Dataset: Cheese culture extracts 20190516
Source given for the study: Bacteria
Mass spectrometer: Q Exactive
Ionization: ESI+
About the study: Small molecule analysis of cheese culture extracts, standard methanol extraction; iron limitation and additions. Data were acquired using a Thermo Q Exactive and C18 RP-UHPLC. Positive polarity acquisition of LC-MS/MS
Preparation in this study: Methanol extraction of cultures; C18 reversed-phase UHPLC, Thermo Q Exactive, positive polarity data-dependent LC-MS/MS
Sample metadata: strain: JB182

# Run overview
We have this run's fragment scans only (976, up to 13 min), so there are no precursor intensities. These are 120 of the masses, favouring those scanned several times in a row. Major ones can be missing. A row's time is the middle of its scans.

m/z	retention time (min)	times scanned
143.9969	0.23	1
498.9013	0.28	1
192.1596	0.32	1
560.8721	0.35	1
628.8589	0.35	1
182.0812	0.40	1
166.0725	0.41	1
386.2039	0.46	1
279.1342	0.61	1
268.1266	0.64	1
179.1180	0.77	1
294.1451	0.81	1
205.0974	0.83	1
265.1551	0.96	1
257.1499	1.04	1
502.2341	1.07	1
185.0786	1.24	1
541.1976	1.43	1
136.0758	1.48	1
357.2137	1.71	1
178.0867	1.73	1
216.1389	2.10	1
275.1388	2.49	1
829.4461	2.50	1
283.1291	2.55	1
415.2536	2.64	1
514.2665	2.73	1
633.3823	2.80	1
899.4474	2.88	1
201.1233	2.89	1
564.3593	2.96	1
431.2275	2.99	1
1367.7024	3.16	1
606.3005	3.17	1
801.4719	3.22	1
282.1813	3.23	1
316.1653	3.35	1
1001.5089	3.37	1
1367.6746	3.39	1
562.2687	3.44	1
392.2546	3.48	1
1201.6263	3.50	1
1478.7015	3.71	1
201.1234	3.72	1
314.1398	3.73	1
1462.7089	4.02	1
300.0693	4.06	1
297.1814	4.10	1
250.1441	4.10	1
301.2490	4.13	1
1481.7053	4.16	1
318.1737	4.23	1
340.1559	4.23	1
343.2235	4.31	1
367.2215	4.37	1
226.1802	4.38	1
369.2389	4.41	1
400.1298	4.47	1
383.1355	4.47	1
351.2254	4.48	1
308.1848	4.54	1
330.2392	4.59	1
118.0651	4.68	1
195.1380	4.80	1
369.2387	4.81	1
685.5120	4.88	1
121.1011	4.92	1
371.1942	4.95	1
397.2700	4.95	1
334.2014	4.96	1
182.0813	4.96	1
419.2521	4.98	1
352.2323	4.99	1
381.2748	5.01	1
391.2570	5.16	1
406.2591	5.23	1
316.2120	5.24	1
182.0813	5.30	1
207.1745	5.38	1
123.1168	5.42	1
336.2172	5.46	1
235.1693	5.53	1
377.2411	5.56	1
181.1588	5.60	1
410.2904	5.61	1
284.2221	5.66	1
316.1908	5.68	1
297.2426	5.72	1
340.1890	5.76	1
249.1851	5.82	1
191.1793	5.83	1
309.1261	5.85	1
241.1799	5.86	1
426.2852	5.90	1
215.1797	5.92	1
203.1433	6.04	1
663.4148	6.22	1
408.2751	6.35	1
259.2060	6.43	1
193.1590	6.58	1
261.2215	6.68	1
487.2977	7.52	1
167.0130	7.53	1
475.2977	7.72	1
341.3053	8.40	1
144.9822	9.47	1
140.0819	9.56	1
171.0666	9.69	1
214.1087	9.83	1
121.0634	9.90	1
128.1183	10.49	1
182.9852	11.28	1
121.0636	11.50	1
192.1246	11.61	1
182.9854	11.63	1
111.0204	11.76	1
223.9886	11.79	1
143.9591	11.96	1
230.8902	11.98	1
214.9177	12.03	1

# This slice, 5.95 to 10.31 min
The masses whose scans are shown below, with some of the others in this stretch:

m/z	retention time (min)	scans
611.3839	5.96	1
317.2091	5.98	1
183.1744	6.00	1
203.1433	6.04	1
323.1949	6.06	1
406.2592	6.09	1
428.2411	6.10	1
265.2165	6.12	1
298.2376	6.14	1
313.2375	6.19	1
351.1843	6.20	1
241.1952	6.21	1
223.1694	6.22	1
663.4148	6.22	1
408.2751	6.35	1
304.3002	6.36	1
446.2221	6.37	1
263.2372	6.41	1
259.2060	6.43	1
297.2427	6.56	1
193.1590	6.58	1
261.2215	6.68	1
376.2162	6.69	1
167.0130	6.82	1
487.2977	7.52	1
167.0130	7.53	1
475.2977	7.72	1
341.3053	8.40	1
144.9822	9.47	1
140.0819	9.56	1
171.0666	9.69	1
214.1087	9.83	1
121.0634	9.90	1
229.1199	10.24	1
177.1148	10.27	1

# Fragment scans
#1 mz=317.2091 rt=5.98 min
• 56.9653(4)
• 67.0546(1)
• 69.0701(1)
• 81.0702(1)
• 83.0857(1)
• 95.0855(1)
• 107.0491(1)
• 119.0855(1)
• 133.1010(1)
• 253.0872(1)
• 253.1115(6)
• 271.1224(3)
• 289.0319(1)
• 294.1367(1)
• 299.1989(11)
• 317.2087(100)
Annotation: Tentative composition C18H30NaO3+. This scan alone may not settle the call.

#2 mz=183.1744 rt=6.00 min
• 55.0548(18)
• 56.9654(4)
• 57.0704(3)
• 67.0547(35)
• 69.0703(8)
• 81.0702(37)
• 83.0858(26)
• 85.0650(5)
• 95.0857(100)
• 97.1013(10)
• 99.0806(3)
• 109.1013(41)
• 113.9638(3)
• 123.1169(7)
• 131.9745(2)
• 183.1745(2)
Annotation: Likely formula C12H22O ([M+H]+, ion C12H23O+).
Peak formulas, by exact mass:
  55.0548 C4H7+ (loss of C8H16O)
  67.0547 C5H7+ (loss of C7H16O)
  69.0703 C5H9+ (loss of C7H14O)
  81.0702 C6H9+ (loss of C6H14O)
  83.0858 C6H11+ (loss of C6H12O)
  85.0650 C5H9O+ (loss of C7H14)
  95.0857 C7H11+ (loss of C5H12O)
  97.1013 C7H13+ (loss of C5H10O)
  109.1013 C8H13+ (loss of C4H10O)
  123.1169 C9H15+ (loss of C3H8O)
  183.1745 C12H23O+ (precursor)

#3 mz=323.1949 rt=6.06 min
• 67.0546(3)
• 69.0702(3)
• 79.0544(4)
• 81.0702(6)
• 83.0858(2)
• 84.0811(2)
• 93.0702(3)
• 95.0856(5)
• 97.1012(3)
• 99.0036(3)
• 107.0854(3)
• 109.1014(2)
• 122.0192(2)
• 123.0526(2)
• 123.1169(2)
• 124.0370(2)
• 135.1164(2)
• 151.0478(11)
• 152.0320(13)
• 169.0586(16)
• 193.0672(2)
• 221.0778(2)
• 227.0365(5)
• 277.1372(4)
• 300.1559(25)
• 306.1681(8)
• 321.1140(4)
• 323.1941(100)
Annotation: Tentative composition C15H28N2NaO4+. Likely class: Carboxylic acids and derivatives.
Peak formulas, by exact mass:
  67.0546 C5H7+
  69.0702 C5H9+
  79.0544 C6H7+
  81.0702 C6H9+
  83.0858 C6H11+
  84.0811 C5H10N+
  93.0702 C7H9+
  95.0856 C7H11+
  97.1012 C7H13+
  107.0854 C8H11+
  109.1014 C8H13+
  123.0526 C4H8N2NaO+
  123.1169 C9H15+
  124.0370 C4H7NNaO2+ (loss of C11H21NO2)
  135.1164 C10H15+ (loss of C5H13N2NaO4)
  151.0478 C5H8N2NaO2+ (loss of C10H20O2)
  152.0320 C5H7NNaO3+ (loss of C10H21NO)
  169.0586 C5H10N2NaO3+ (loss of C10H18O)
  221.0778 C10H14NaO4+ (loss of C5H14N2)
  306.1681 C15H25NNaO4+ (loss of NH3)
  323.1941 C15H28N2NaO4+ (precursor)

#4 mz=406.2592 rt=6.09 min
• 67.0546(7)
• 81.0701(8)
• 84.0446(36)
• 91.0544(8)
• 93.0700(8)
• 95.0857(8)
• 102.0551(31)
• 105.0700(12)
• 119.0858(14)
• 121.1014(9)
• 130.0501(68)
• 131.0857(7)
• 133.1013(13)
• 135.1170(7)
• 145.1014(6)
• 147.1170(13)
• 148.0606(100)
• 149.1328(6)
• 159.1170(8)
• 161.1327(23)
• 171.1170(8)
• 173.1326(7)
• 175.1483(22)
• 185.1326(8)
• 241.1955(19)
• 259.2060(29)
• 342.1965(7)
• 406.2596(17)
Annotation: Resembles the [M+H]+ spectrum of FA 16:3 amide of glutamic acid (m/z 380.2431); the precursor differs by +C2H2. That gives C23H35NO5 ([M+H]+). Most simply C2H2 more (two carbons and a double bond), position undetermined.
Peak formulas, by exact mass:
  67.0546 C5H7+
  81.0701 C6H9+
  84.0446 C4H6NO+
  91.0544 C7H7+
  93.0700 C7H9+
  95.0857 C7H11+
  102.0551 C4H8NO2+
  105.0700 C8H9+
  119.0858 C9H11+
  121.1014 C9H13+
  130.0501 C5H8NO3+
  131.0857 C10H11+
  133.1013 C10H13+
  135.1170 C10H15+
  145.1014 C11H13+
  147.1170 C11H15+
  148.0606 C5H10NO4+
  149.1328 C11H17+
  159.1170 C12H15+
  161.1327 C12H17+
  171.1170 C13H15+
  173.1326 C13H17+
  175.1483 C13H19+
  185.1326 C14H17+
  241.1955 C18H25+ (loss of C5H11NO5)
  259.2060 C18H27O+ (loss of C5H9NO4)
  406.2596 C23H36NO5+ (precursor)

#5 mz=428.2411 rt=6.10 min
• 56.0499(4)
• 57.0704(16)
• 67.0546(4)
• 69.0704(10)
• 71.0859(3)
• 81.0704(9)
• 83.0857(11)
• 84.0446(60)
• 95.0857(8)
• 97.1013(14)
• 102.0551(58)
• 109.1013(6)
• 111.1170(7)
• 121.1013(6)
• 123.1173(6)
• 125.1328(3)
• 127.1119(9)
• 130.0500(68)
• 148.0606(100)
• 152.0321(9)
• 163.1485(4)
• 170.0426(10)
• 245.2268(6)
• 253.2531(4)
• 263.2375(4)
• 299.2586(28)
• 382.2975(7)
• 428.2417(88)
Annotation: Appears at about the same time as scan 4, and together they fit one molecule, C23H35NO5, as [M+H]+ there and [M+Na]+ here. So this ion is probably C23H35NNaO5+.
Peak formulas, by exact mass:
  56.0499 C3H6N+
  57.0704 C4H9+
  67.0546 C5H7+
  69.0704 C5H9+
  81.0704 C6H9+
  83.0857 C6H11+
  84.0446 C4H6NO+
  95.0857 C7H11+
  97.1013 C7H13+
  102.0551 C4H8NO2+
  109.1013 C8H13+
  111.1170 C8H15+
  121.1013 C9H13+
  123.1173 C9H15+
  127.1119 C8H15O+
  130.0500 C5H8NO3+
  148.0606 C5H10NO4+
  152.0321 C5H7NNaO3+
  170.0426 C5H9NNaO4+
  245.2268 C18H29+ (loss of C5H6NNaO5)
  428.2417 C23H35NNaO5+ (precursor)

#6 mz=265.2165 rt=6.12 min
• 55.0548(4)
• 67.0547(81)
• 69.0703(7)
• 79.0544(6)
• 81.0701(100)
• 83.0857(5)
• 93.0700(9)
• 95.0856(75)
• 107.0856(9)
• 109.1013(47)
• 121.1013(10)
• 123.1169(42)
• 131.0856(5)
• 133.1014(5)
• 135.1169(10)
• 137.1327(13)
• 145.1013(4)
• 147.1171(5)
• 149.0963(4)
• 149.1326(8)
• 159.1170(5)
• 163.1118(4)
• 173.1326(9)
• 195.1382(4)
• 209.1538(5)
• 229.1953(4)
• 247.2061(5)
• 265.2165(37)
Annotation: Ion formula C17H29O2+; adduct and structure open.
Peak formulas, by exact mass:
  55.0548 C4H7+
  67.0547 C5H7+ (loss of C12H22O2)
  69.0703 C5H9+ (loss of C12H20O2)
  79.0544 C6H7+ (loss of C11H22O2)
  81.0701 C6H9+ (loss of C11H20O2)
  83.0857 C6H11+ (loss of C11H18O2)
  93.0700 C7H9+ (loss of C10H20O2)
  95.0856 C7H11+ (loss of C10H18O2)
  107.0856 C8H11+ (loss of C9H18O2)
  109.1013 C8H13+ (loss of C9H16O2)
  121.1013 C9H13+ (loss of C8H16O2)
  123.1169 C9H15+ (loss of C8H14O2)
  131.0856 C10H11+
  133.1014 C10H13+ (loss of C7H16O2)
  135.1169 C10H15+ (loss of C7H14O2)
  137.1327 C10H17+ (loss of C7H12O2)
  147.1171 C11H15+ (loss of C6H14O2)
  149.1326 C11H17+ (loss of C6H12O2)
  195.1382 C12H19O2+ (loss of C5H10)
  209.1538 C13H21O2+ (loss of C4H8)
  229.1953 C17H25+ (loss of 2 H2O)
  247.2061 C17H27O+ (loss of H2O)
  265.2165 C17H29O2+ (precursor)

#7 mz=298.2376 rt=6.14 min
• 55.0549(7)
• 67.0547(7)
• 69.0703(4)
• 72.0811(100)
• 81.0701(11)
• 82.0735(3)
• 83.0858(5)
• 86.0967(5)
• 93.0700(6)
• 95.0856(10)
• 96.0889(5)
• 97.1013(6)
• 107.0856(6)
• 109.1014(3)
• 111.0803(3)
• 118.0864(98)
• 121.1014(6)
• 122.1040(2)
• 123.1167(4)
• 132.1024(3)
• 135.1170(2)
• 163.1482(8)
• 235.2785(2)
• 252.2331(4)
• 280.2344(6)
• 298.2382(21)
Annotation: Ion formula C17H32NO3+; adduct and structure open. Likely class: Carboxylic acids and derivatives.
Candidates for C17H33NO4 [M+H-H2O]+, with the chance of each:
  3-hydroxylauroyl 2-aminopentanoic acid, CCCCCCCCCC(O)CC(=O)NC(CCC)C(=O)O, p=0.27
  none of these, p=0.73
Peak formulas, by exact mass:
  55.0549 C4H7+
  67.0547 C5H7+
  72.0811 C4H10N+
  81.0701 C6H9+
  83.0858 C6H11+
  86.0967 C5H12N+
  93.0700 C7H9+
  95.0856 C7H11+
  97.1013 C7H13+
  107.0856 C8H11+ (loss of C9H21NO3)
  118.0864 C5H12NO2+ (loss of C12H20O)
  121.1014 C9H13+ (loss of C8H19NO3)
  163.1482 C12H19+ (loss of C5H13NO3)
  252.2331 C16H30NO+ (loss of CH2O2)
  298.2382 C17H32NO3+ (precursor)

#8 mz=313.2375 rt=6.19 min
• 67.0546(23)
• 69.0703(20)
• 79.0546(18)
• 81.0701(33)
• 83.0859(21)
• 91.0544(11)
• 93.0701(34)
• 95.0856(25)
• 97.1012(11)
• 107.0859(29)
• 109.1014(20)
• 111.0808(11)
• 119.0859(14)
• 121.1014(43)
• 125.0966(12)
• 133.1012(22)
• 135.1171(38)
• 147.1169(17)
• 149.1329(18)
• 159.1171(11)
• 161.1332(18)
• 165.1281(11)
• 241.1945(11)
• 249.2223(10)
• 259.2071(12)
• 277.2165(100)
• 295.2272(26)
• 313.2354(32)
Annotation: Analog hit: FA 18:2;O3 | [M+H-H2O]+ | delta +2.0157 | +H2. Ion formula C18H33O4+. Suggests two more hydrogens (a reduced form). The formula is firmer than the structure.
Peak formulas, by exact mass:
  67.0546 C5H7+
  69.0703 C5H9+
  79.0546 C6H7+
  81.0701 C6H9+
  83.0859 C6H11+
  91.0544 C7H7+
  93.0701 C7H9+
  95.0856 C7H11+
  97.1012 C7H13+
  107.0859 C8H11+
  109.1014 C8H13+
  111.0808 C7H11O+
  119.0859 C9H11+
  121.1014 C9H13+ (loss of C9H20O4)
  125.0966 C8H13O+ (loss of C10H20O3)
  133.1012 C10H13+
  135.1171 C10H15+ (loss of C8H18O4)
  147.1169 C11H15+
  149.1329 C11H17+ (loss of C7H16O4)
  159.1171 C12H15+
  161.1332 C12H17+
  165.1281 C11H17O+ (loss of C7H16O3)
  241.1945 C18H25+
  277.2165 C18H29O2+ (loss of 2 H2O)
  295.2272 C18H31O3+ (loss of H2O)
  313.2354 C18H33O4+ (precursor)

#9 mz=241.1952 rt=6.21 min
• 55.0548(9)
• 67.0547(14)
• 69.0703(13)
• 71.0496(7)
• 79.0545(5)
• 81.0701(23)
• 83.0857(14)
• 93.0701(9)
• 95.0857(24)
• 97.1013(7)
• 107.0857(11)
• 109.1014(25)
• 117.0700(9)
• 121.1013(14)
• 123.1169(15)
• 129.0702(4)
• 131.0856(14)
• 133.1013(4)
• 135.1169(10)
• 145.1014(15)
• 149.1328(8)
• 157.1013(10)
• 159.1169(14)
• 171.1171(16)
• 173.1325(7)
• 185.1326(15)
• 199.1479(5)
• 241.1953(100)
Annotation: Ion formula C18H25+; adduct and structure open.
Peak formulas, by exact mass:
  55.0548 C4H7+ (loss of C14H18)
  67.0547 C5H7+ (loss of C13H18)
  69.0703 C5H9+ (loss of C13H16)
  79.0545 C6H7+ (loss of C12H18)
  81.0701 C6H9+ (loss of C12H16)
  83.0857 C6H11+ (loss of C12H14)
  93.0701 C7H9+ (loss of C11H16)
  95.0857 C7H11+ (loss of C11H14)
  97.1013 C7H13+ (loss of C11H12)
  107.0857 C8H11+ (loss of C10H14)
  109.1014 C8H13+ (loss of C10H12)
  117.0700 C9H9+ (loss of C9H16)
  121.1013 C9H13+ (loss of C9H12)
  123.1169 C9H15+ (loss of C9H10)
  129.0702 C10H9+ (loss of C8H16)
  131.0856 C10H11+ (loss of C8H14)
  133.1013 C10H13+ (loss of C8H12)
  135.1169 C10H15+ (loss of C8H10)
  145.1014 C11H13+ (loss of C7H12)
  149.1328 C11H17+ (loss of C7H8)
  157.1013 C12H13+ (loss of C6H12)
  159.1169 C12H15+ (loss of C6H10)
  171.1171 C13H15+ (loss of C5H10)
  173.1325 C13H17+ (loss of C5H8)
  185.1326 C14H17+ (loss of C4H8)
  199.1479 C15H19+ (loss of C3H6)
  241.1953 C18H25+ (precursor)

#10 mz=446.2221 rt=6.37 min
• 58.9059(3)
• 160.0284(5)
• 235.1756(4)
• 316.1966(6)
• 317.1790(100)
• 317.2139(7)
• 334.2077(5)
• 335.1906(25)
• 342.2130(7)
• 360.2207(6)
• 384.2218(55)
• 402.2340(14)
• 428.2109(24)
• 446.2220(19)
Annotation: Mass differences fit H2O to 428.2109, C5H7NO3 to 317.1790.

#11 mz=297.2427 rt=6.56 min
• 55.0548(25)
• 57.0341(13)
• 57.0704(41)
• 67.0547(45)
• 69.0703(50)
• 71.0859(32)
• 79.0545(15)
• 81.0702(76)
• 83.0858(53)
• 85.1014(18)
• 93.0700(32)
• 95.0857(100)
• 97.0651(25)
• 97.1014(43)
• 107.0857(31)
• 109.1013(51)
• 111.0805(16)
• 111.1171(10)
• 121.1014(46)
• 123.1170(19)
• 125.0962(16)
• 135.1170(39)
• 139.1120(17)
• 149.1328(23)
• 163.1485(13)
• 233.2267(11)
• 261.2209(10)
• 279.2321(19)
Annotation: A weak lead: FA 18:2;O, C18H32O3, [M+H]+.
Peak formulas, by exact mass:
  55.0548 C4H7+
  57.0341 C3H5O+
  57.0704 C4H9+
  67.0547 C5H7+
  69.0703 C5H9+
  71.0859 C5H11+
  79.0545 C6H7+
  81.0702 C6H9+
  83.0858 C6H11+
  85.1014 C6H13+
  93.0700 C7H9+
  95.0857 C7H11+
  97.0651 C6H9O+
  97.1014 C7H13+
  107.0857 C8H11+ (loss of C10H22O3)
  109.1013 C8H13+ (loss of C10H20O3)
  111.0805 C7H11O+ (loss of C11H22O2)
  111.1171 C8H15+ (loss of C10H18O3)
  121.1014 C9H13+ (loss of C9H20O3)
  123.1170 C9H15+ (loss of C9H18O3)
  125.0962 C8H13O+ (loss of C10H20O2)
  135.1170 C10H15+ (loss of C8H18O3)
  139.1120 C9H15O+ (loss of C9H18O2)
  149.1328 C11H17+ (loss of C7H16O3)
  163.1485 C12H19+ (loss of C6H14O3)
  233.2267 C17H29+ (loss of CH2O2 + H2O)
  261.2209 C18H29O+ (loss of 2 H2O)
  279.2321 C18H31O2+ (loss of H2O)

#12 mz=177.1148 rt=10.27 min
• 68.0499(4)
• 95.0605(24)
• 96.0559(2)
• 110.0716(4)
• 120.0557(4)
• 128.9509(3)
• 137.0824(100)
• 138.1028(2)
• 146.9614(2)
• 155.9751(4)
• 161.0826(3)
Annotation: By mass alone: 137.0824 C6H9N4+, 95.0605 C5H7N2+.

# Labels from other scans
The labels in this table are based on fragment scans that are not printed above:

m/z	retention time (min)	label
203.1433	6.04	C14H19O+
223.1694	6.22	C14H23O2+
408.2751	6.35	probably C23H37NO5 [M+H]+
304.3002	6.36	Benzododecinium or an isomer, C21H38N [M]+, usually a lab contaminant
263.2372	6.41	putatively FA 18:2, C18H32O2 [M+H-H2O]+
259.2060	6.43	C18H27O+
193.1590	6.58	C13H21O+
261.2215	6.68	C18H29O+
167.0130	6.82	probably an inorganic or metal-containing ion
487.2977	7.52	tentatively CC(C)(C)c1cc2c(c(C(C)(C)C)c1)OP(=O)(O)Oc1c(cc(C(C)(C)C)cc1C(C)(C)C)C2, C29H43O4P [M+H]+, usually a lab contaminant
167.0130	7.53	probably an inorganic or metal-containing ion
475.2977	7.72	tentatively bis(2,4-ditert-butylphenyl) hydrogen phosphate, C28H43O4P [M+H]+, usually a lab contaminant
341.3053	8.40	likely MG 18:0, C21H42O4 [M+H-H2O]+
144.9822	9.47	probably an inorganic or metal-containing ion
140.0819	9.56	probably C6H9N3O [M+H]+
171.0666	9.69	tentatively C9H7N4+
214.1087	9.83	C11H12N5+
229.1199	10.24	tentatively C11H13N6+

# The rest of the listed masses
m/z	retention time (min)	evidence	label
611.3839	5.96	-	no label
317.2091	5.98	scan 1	tentatively C18H30NaO3+
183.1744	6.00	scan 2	probably C12H22O [M+H]+
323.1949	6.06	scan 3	tentatively C15H28N2NaO4+
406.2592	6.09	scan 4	probably C23H35NO5 [M+H]+
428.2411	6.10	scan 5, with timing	probably [M+Na]+ of the molecule that gives 406.2592 (C23H35NO5)
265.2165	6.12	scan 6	C17H29O2+
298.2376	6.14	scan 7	C17H32NO3+
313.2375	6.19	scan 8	C18H33O4+
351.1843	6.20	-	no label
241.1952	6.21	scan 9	C18H25+
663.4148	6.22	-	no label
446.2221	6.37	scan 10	no label
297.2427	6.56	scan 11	tentatively FA 18:2;O, C18H32O3 [M+H]+
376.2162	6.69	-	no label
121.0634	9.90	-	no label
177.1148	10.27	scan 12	no label

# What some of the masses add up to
- At 6.09 min, 2 masses probably come from one molecule, C23H35NO5: 406.2592 [M+H]+ and 428.2411 [M+Na]+.